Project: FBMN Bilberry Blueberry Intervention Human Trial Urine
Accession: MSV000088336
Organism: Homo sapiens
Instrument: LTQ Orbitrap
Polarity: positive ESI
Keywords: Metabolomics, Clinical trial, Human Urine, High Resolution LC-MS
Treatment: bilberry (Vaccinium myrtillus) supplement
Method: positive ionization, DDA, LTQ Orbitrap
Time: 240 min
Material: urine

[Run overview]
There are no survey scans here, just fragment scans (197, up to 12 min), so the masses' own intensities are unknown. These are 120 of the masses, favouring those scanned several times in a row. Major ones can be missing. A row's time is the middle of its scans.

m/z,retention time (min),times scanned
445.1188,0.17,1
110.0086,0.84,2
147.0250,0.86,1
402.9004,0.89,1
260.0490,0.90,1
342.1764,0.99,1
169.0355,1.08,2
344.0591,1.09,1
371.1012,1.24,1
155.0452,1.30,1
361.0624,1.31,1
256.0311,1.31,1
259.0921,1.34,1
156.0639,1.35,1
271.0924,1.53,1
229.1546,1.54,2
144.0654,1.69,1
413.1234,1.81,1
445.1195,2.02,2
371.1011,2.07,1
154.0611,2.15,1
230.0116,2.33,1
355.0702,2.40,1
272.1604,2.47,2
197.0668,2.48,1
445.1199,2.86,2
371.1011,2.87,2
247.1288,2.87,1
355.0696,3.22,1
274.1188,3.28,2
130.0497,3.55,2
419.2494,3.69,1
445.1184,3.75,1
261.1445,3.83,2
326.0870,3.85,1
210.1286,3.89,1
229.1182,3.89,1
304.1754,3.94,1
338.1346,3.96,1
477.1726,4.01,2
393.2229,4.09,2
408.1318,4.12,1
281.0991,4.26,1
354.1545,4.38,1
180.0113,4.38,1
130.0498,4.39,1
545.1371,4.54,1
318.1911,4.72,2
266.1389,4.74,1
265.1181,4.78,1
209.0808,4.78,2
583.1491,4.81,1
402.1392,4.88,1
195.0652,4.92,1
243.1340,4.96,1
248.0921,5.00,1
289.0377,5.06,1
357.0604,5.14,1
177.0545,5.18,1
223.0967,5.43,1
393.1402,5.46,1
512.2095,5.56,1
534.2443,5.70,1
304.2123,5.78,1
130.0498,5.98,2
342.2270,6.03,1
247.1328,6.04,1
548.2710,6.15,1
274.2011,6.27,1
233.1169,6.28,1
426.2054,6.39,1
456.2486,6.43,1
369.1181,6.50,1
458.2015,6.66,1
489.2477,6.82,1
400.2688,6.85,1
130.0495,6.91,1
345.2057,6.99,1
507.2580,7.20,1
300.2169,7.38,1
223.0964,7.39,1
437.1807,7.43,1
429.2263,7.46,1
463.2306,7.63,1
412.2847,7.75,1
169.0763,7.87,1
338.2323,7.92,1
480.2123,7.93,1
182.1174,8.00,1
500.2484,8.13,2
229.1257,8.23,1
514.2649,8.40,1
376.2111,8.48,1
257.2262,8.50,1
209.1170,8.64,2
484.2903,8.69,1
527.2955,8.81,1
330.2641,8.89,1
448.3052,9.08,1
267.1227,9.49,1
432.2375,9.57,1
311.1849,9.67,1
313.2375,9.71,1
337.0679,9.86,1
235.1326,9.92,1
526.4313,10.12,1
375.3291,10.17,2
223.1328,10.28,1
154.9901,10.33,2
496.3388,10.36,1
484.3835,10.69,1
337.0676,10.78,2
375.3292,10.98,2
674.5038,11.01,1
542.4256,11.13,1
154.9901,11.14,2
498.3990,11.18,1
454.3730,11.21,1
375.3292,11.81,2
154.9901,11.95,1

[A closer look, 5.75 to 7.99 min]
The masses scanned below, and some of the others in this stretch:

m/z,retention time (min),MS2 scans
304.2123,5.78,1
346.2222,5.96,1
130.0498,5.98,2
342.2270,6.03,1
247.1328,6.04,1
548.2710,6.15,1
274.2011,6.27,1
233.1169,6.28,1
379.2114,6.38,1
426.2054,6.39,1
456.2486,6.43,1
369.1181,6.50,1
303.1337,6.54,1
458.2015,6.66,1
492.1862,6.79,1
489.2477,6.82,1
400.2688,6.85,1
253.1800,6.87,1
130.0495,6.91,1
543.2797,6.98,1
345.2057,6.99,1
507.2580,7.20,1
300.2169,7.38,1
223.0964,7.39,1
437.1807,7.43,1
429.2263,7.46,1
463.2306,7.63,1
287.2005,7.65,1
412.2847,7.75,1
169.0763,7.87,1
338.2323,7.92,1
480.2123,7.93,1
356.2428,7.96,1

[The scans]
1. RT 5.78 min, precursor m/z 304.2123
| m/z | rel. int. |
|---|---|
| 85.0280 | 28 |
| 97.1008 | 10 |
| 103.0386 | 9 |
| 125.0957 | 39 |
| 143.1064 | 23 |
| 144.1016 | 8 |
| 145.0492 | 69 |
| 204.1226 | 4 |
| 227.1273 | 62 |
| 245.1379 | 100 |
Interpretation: The ion is C15H30NO5+.
Peak assignments:
  85.0280: C4H5O2+
  97.1008: C7H13+
  103.0386: C4H7O3+
  125.0957: C8H13O+
  143.1064: C8H15O2+
  144.1016: C7H14NO2+
  145.0492: C6H9O4+
  227.1273: C12H19O4+
  245.1379: C12H21O5+ loss of C3H9N

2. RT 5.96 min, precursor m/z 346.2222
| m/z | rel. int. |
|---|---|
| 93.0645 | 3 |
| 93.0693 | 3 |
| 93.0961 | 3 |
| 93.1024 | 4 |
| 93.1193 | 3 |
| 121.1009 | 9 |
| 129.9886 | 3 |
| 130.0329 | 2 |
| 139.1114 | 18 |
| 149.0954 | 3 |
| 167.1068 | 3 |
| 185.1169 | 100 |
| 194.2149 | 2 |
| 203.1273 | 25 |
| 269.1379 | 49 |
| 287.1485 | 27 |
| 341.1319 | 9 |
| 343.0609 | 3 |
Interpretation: The ion is C17H32NO6+.
Peak assignments:
  121.1009: C9H13+
  139.1114: C9H15O+
  185.1169: C10H17O3+
  203.1273: C10H19O4+
  269.1379: C14H21O5+
  287.1485: C14H23O6+ loss of C3H9N

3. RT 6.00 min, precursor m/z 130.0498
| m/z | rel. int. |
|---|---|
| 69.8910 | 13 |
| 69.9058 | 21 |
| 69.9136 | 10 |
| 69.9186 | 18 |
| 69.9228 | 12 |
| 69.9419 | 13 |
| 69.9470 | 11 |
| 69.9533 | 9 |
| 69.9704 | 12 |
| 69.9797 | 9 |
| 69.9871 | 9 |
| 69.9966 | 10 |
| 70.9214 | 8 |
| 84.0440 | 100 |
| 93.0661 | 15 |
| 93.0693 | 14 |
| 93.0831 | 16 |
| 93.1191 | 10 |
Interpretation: C5H8NO3+; most likely C5H7NO3 as [M+H]+. No structure assigned. Some main peaks are unassigned, so the spectrum may be mixed.

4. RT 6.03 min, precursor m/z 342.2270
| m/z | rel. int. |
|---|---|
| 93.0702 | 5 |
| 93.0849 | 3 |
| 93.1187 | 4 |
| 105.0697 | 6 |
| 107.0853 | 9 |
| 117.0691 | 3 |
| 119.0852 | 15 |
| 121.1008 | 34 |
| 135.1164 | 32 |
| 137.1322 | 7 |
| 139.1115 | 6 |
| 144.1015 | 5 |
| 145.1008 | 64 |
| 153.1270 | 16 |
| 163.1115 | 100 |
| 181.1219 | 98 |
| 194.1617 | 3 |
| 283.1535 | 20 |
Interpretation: The ion is C18H32NO5+.
Peak assignments:
  93.0702: C7H9+
  105.0697: C8H9+
  107.0853: C8H11+
  119.0852: C9H11+
  121.1008: C9H13+
  135.1164: C10H15+
  137.1322: C10H17+
  139.1115: C9H15O+
  144.1015: C7H14NO2+
  145.1008: C11H13+
  153.1270: C10H17O+
  163.1115: C11H15O+
  181.1219: C11H17O2+
  283.1535: C15H23O5+ loss of C3H9N

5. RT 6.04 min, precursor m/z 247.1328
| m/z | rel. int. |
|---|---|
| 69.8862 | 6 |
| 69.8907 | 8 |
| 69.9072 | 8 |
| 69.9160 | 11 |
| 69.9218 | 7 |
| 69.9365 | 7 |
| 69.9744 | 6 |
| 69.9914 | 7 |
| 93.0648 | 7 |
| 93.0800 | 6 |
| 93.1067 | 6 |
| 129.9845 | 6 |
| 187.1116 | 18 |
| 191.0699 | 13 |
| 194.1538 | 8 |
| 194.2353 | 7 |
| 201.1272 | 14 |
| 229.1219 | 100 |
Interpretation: The ion is C15H19O3+.
Peak assignments:
  187.1116: C13H15O+ loss of C2H4O2
  191.0699: C11H11O3+ loss of C4H8
  201.1272: C14H17O+ loss of CH2O2
  229.1219: C15H17O2+ loss of H2O

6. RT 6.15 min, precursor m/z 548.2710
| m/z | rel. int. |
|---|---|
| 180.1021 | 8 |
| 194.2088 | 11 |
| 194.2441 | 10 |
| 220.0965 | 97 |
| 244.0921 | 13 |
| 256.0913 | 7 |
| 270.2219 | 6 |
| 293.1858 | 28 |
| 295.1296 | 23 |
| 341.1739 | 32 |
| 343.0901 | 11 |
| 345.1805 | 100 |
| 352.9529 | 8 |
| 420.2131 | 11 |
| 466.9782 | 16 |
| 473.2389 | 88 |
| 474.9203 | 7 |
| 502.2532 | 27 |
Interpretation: Precursor loses C2H5NO2 to 473.2389. No formula scored well. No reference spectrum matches.

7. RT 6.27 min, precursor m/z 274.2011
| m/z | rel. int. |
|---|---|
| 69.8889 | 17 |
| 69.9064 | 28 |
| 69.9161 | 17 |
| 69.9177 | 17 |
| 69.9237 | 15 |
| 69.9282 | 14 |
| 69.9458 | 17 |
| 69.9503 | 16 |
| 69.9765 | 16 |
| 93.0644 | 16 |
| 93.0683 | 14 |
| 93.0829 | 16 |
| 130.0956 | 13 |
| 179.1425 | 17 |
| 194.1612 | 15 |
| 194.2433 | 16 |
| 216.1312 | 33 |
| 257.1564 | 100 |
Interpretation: Ion formula probably C14H28NO4+. Some main peaks are unassigned, so the spectrum may be mixed.

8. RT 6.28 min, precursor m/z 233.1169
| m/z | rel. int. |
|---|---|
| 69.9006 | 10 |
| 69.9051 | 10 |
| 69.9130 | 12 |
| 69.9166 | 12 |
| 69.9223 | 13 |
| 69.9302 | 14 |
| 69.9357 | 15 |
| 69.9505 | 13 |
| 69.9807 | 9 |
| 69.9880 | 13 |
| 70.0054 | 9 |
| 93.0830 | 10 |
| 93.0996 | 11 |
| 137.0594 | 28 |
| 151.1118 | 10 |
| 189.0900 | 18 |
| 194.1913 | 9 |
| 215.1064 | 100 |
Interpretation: The ion is C14H17O3+.
Peak assignments:
  137.0594: C8H9O2+ loss of C6H8O
  151.1118: C10H15O+ loss of C4H2O2
  189.0900: C12H13O2+ loss of C2H4O
  215.1064: C14H15O2+ loss of H2O

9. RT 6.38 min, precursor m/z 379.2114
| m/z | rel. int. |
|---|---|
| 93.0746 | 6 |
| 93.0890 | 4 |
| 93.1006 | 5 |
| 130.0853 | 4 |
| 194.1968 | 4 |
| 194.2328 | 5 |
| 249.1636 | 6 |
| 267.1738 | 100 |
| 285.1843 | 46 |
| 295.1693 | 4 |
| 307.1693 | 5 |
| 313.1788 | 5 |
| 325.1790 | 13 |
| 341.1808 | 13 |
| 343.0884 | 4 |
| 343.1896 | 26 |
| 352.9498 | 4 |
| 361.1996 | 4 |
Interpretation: C21H31O6+; most likely C21H30O6 as [M+H]+. No structure assigned. Class: Steroids and steroid derivatives.
Peak assignments:
  249.1636: C19H21+
  267.1738: C19H23O+
  285.1843: C19H25O2+ loss of C2H6O4
  307.1693: C21H23O2+
  313.1788: C20H25O3+
  325.1790: C21H25O3+ loss of 3 H2O
  343.1896: C21H27O4+ loss of 2 H2O
  361.1996: C21H29O5+ loss of H2O
Structure candidates for C21H30O6 [M+H]+, most likely first:
  24% 6-beta-Hydroxycortisol, CC12CCC(=O)C=C1C(O)CC1C2C(O)CC2(C)C1CCC2(O)C(=O)CO
  17% 18-hydroxycortisol, CC12CCC(=O)C=C1CCC1C2C(O)CC2(CO)C1CCC2(O)C(=O)CO
  8% CC12C=CC(=O)CC1(O)CCC1C2C(O)CC2(C)C1CCC2(O)C(=O)CO
  7% CC12CCC(=O)C=C1CC(O)C1C2C(O)CC2(C)C1CCC2(O)C(=O)CO
  5% CC12CCC(=O)C=C1CCC1C2C(O)CC2(C)C1CCC2(O)C(=O)C(O)O
  39% not listed

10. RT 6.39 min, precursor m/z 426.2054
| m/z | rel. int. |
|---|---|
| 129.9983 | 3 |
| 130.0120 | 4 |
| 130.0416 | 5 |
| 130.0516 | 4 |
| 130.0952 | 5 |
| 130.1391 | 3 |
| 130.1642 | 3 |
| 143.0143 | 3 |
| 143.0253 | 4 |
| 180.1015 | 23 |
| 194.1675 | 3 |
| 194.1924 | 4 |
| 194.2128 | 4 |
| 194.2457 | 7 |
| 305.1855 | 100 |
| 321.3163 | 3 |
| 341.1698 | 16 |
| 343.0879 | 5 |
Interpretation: Ion formula probably C20H32N3O5S+.
Peak assignments:
  180.1015: C10H14NO2+
  305.1855: C17H25N2O3+

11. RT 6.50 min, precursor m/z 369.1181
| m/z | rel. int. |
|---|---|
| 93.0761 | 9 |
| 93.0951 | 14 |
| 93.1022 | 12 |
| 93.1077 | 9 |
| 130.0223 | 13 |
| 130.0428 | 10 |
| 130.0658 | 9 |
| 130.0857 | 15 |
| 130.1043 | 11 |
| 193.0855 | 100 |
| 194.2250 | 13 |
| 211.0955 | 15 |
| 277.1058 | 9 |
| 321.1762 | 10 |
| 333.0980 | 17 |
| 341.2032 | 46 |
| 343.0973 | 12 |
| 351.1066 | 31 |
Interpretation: Ion formula probably C17H21O9+.

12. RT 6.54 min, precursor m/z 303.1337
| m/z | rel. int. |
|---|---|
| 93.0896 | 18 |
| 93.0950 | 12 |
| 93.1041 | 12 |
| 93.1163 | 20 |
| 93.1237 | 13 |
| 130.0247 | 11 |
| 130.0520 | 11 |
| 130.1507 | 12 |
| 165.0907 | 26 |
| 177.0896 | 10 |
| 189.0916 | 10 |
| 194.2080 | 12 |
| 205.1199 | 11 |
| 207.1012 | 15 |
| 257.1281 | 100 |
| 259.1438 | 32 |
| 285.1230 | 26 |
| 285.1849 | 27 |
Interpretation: C16H19N2O4+; most likely C16H18N2O4 as [M+H]+. No structure assigned.
Peak assignments:
  130.0520: C8H6N2+•
  165.0907: C10H13O2+
  207.1012: C12H15O3+ loss of C4H4N2O
  257.1281: C15H17N2O2+ loss of CH2O2
  259.1438: C15H19N2O2+ loss of CO2
  285.1230: C16H17N2O3+ loss of H2O

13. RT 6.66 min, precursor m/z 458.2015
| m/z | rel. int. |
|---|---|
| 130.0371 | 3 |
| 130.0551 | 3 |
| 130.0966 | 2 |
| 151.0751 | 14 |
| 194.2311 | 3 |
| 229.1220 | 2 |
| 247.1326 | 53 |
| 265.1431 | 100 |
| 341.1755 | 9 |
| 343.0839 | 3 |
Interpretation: C21H32NO10+; most likely C21H28O10 as [M+NH4]+. No structure assigned. This scan alone may not settle the call.
Peak assignments:
  151.0751: C9H11O2+
  247.1326: C15H19O3+
  265.1431: C15H21O4+

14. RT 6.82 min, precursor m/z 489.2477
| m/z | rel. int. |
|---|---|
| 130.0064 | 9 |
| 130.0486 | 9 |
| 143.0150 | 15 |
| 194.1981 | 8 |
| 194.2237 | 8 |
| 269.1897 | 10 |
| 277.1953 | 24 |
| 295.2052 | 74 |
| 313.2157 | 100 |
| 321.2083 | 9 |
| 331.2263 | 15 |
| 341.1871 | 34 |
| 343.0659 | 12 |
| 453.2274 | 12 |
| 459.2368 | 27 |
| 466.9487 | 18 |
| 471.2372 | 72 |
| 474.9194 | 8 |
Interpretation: The ion is C27H37O8+.
Peak assignments:
  269.1897: C19H25O+
  277.1953: C21H25+
  295.2052: C21H27O+
  313.2157: C21H29O2+
  331.2263: C21H31O3+
  453.2274: C27H33O6+ loss of 2 H2O
  459.2368: C26H35O7+ loss of CH2O
  471.2372: C27H35O7+ loss of H2O

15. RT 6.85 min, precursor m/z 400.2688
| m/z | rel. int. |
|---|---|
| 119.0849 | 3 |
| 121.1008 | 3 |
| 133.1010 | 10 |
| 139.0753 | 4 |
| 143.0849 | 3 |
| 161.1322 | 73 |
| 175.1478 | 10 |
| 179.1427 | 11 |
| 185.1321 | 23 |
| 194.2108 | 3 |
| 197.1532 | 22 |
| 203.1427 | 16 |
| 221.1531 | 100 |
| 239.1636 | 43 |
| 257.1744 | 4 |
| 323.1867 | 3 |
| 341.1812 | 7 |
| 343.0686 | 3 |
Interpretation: The ion is C21H38NO6+. Class: Fatty Acyls.
Peak assignments:
  133.1010: C10H13+
  161.1322: C12H17+
  175.1478: C13H19+
  179.1427: C12H19O+
  185.1321: C14H17+
  197.1532: C12H21O2+
  203.1427: C14H19O+
  221.1531: C14H21O2+
  239.1636: C14H23O3+
  257.1744: C14H25O4+

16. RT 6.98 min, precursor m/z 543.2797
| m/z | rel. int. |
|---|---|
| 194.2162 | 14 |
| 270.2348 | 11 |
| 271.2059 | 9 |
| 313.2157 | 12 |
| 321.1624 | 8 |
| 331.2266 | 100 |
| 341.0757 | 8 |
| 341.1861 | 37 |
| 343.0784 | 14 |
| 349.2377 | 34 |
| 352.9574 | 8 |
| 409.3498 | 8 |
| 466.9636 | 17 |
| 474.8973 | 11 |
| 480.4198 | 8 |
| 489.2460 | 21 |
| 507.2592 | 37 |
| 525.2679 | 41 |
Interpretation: C27H43O11+; most likely C27H42O11 as [M+H]+. No structure assigned.
Peak assignments:
  271.2059: C19H27O+
  313.2157: C21H29O2+
  331.2266: C21H31O3+
  349.2377: C21H33O4+
  489.2460: C27H37O8+ loss of 3 H2O
  507.2592: C27H39O9+ loss of 2 H2O
  525.2679: C27H41O10+ loss of H2O
Structure candidates for C27H42O11 [M+H]+, most likely first:
  20% Cortolone-3-glucuronide, CC12CC(OC3OC(C(=O)O)C(O)C(O)C3O)CCC1CCC1C2C(=O)CC2(C)C1CCC2(O)C(O)CO
  9% CC12CCC(OC3OC(C(=O)O)C(O)C(O)C3O)CC1CCC1C2C(=O)CC2(C)C1CCC2(O)C(O)CO
  71% not listed

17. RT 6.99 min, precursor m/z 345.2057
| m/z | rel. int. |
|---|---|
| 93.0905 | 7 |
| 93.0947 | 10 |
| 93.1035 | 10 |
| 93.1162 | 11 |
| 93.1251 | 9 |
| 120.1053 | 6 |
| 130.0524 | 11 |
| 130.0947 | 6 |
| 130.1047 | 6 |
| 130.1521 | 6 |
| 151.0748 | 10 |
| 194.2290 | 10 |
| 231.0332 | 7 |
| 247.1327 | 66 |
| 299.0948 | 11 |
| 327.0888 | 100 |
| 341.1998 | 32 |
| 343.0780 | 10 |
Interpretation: Ion formula probably C21H29O4+. Some main peaks are unassigned, so the spectrum may be mixed.

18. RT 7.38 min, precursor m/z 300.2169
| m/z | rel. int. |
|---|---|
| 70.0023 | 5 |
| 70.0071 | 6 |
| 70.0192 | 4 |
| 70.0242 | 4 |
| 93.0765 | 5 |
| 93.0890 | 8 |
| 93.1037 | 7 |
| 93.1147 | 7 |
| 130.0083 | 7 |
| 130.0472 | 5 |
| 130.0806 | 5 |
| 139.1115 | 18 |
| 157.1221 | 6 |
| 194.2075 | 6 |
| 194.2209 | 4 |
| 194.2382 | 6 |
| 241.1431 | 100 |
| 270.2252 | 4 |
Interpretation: The ion is C16H30NO4+.
Peak assignments:
  139.1115: C9H15O+
  157.1221: C9H17O2+
  241.1431: C13H21O4+ loss of C3H9N

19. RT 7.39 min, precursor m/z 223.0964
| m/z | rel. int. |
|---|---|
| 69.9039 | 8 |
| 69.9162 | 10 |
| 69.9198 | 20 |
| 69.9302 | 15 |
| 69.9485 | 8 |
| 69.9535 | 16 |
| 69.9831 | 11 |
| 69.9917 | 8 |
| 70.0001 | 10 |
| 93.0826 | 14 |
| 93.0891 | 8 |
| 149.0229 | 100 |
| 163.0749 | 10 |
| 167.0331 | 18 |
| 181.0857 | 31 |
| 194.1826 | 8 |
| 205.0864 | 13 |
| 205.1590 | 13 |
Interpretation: The ion is C12H15O4+.
Peak assignments:
  149.0229: C8H5O3+ loss of C4H10O
  163.0749: C10H11O2+ loss of C2H4O2
  167.0331: C8H7O4+ loss of C4H8
  181.0857: C10H13O3+ loss of C2H2O
  205.0864: C12H13O3+ loss of H2O

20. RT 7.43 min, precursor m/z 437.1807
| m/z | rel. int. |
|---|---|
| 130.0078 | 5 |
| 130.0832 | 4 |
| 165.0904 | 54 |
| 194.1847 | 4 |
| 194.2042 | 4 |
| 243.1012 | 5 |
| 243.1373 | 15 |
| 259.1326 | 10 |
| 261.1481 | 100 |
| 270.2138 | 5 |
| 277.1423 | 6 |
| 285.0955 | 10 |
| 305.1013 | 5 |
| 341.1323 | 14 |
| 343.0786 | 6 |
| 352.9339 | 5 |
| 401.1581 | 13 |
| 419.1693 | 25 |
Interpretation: The ion is C22H29O9+.
Peak assignments:
  165.0904: C10H13O2+
  243.1012: C15H15O3+
  243.1373: C16H19O2+
  259.1326: C16H19O3+
  261.1481: C16H21O3+
  277.1423: C16H21O4+
  285.0955: C13H17O7+
  305.1013: C16H17O6+
  401.1581: C22H25O7+ loss of 2 H2O
  419.1693: C22H27O8+ loss of H2O

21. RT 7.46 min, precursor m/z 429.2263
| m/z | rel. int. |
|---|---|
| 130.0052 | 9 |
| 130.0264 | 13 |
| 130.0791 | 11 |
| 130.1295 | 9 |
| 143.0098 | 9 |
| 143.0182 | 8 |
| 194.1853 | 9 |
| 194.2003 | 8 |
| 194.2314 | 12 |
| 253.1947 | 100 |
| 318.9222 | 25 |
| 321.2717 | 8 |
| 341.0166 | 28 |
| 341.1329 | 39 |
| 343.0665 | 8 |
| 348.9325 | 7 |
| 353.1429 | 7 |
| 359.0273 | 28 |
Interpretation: Ion formula probably C25H33O6+. Some main peaks are unassigned, so the spectrum may be mixed.

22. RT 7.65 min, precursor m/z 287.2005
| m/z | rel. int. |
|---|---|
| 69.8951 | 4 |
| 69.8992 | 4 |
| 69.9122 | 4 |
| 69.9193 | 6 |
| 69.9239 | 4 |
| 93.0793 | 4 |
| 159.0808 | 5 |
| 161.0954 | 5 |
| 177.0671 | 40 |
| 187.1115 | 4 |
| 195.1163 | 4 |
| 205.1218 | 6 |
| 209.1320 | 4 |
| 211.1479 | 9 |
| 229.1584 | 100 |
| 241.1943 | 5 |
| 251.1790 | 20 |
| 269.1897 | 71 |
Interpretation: C19H27O2+; most likely C19H26O2 as [M+H]+. No structure assigned.
Peak assignments:
  159.0808: C11H11O+
  161.0954: C11H13O+
  187.1115: C13H15O+
  205.1218: C13H17O2+ loss of C6H10
  209.1320: C16H17+
  211.1479: C16H19+ loss of C3H8O2
  229.1584: C16H21O+ loss of C3H6O
  241.1943: C18H25+ loss of CH2O2
  251.1790: C19H23+ loss of 2 H2O
  269.1897: C19H25O+ loss of H2O

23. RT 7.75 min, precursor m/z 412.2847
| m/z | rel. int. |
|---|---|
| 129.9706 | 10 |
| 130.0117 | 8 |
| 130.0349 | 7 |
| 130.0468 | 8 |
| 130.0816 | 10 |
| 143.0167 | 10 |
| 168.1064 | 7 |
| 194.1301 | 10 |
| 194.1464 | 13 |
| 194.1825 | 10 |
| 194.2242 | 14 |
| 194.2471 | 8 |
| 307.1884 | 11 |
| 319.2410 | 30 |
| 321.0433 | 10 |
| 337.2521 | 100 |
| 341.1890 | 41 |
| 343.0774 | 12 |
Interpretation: Ion formula probably C26H38NO3+.
Peak assignments:
  194.1301: C12H18O2+•
  319.2410: C24H31+ loss of C2H7NO3
  337.2521: C24H33O+ loss of C2H5NO2

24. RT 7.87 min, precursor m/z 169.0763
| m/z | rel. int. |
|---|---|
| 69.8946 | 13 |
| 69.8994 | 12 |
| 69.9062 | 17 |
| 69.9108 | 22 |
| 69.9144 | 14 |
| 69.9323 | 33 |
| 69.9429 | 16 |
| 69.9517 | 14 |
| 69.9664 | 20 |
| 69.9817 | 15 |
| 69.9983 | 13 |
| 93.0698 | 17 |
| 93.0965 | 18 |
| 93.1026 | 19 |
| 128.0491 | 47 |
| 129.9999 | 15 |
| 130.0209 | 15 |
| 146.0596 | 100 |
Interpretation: No formula scored well. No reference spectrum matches.

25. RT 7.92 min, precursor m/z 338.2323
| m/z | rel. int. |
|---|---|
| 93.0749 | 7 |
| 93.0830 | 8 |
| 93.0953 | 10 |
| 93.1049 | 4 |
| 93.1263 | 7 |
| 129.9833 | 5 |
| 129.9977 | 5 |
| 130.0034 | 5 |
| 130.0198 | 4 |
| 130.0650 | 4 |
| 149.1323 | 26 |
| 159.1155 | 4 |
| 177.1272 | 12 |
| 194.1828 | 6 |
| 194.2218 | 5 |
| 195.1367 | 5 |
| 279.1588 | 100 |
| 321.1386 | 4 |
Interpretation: Ion formula probably C19H32NO4+. This scan alone may not settle the call.
Peak assignments:
  130.0650: C9H8N+
  149.1323: C11H17+
  159.1155: C12H15+
  177.1272: C12H17O+
  195.1367: C12H19O2+
  279.1588: C16H23O4+ loss of C3H9N

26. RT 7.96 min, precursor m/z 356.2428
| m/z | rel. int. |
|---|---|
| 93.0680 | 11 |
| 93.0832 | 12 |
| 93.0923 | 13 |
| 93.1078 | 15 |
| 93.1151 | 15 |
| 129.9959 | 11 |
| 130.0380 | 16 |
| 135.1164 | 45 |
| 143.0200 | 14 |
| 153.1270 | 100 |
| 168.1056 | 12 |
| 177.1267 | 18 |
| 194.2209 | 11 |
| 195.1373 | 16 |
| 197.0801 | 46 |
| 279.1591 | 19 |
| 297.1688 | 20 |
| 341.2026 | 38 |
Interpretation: The ion is C19H34NO5+.
Peak assignments:
  135.1164: C10H15+
  143.0200: C5H5NO4+•
  153.1270: C10H17O+
  177.1267: C12H17O+
  195.1373: C12H19O2+
  197.0801: C10H13O4+
  279.1591: C16H23O4+
  297.1688: C16H25O5+ loss of C3H9N

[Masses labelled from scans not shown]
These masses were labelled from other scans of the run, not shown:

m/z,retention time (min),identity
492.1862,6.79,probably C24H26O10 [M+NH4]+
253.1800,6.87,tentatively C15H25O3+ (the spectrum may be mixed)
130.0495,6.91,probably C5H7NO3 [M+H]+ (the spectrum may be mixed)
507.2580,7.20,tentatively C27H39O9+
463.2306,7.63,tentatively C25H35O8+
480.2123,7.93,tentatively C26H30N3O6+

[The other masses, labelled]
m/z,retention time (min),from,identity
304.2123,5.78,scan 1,C15H30NO5+
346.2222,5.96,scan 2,C17H32NO6+
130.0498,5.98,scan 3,probably C5H7NO3 [M+H]+ (the spectrum may be mixed)
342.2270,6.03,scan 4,C18H32NO5+
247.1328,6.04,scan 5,C15H19O3+
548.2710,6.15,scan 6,unknown
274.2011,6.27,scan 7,tentatively C14H28NO4+ (the spectrum may be mixed)
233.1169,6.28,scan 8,C14H17O3+
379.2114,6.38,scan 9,probably C21H30O6 [M+H]+
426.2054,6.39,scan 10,tentatively C20H32N3O5S+
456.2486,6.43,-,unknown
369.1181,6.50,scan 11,tentatively C17H21O9+
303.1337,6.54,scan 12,probably C16H18N2O4 [M+H]+
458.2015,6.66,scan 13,probably C21H28O10 [M+NH4]+
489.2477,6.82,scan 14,C27H37O8+
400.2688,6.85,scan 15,C21H38NO6+
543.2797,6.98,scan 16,probably C27H42O11 [M+H]+
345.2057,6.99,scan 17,tentatively C21H29O4+ (the spectrum may be mixed)
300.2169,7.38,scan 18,C16H30NO4+
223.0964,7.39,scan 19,C12H15O4+
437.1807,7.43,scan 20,C22H29O9+
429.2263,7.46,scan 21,tentatively C25H33O6+ (the spectrum may be mixed)
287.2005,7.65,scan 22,probably C19H26O2 [M+H]+
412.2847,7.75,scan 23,tentatively C26H38NO3+
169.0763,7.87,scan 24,unknown
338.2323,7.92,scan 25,tentatively C19H32NO4+
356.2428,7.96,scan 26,C19H34NO5+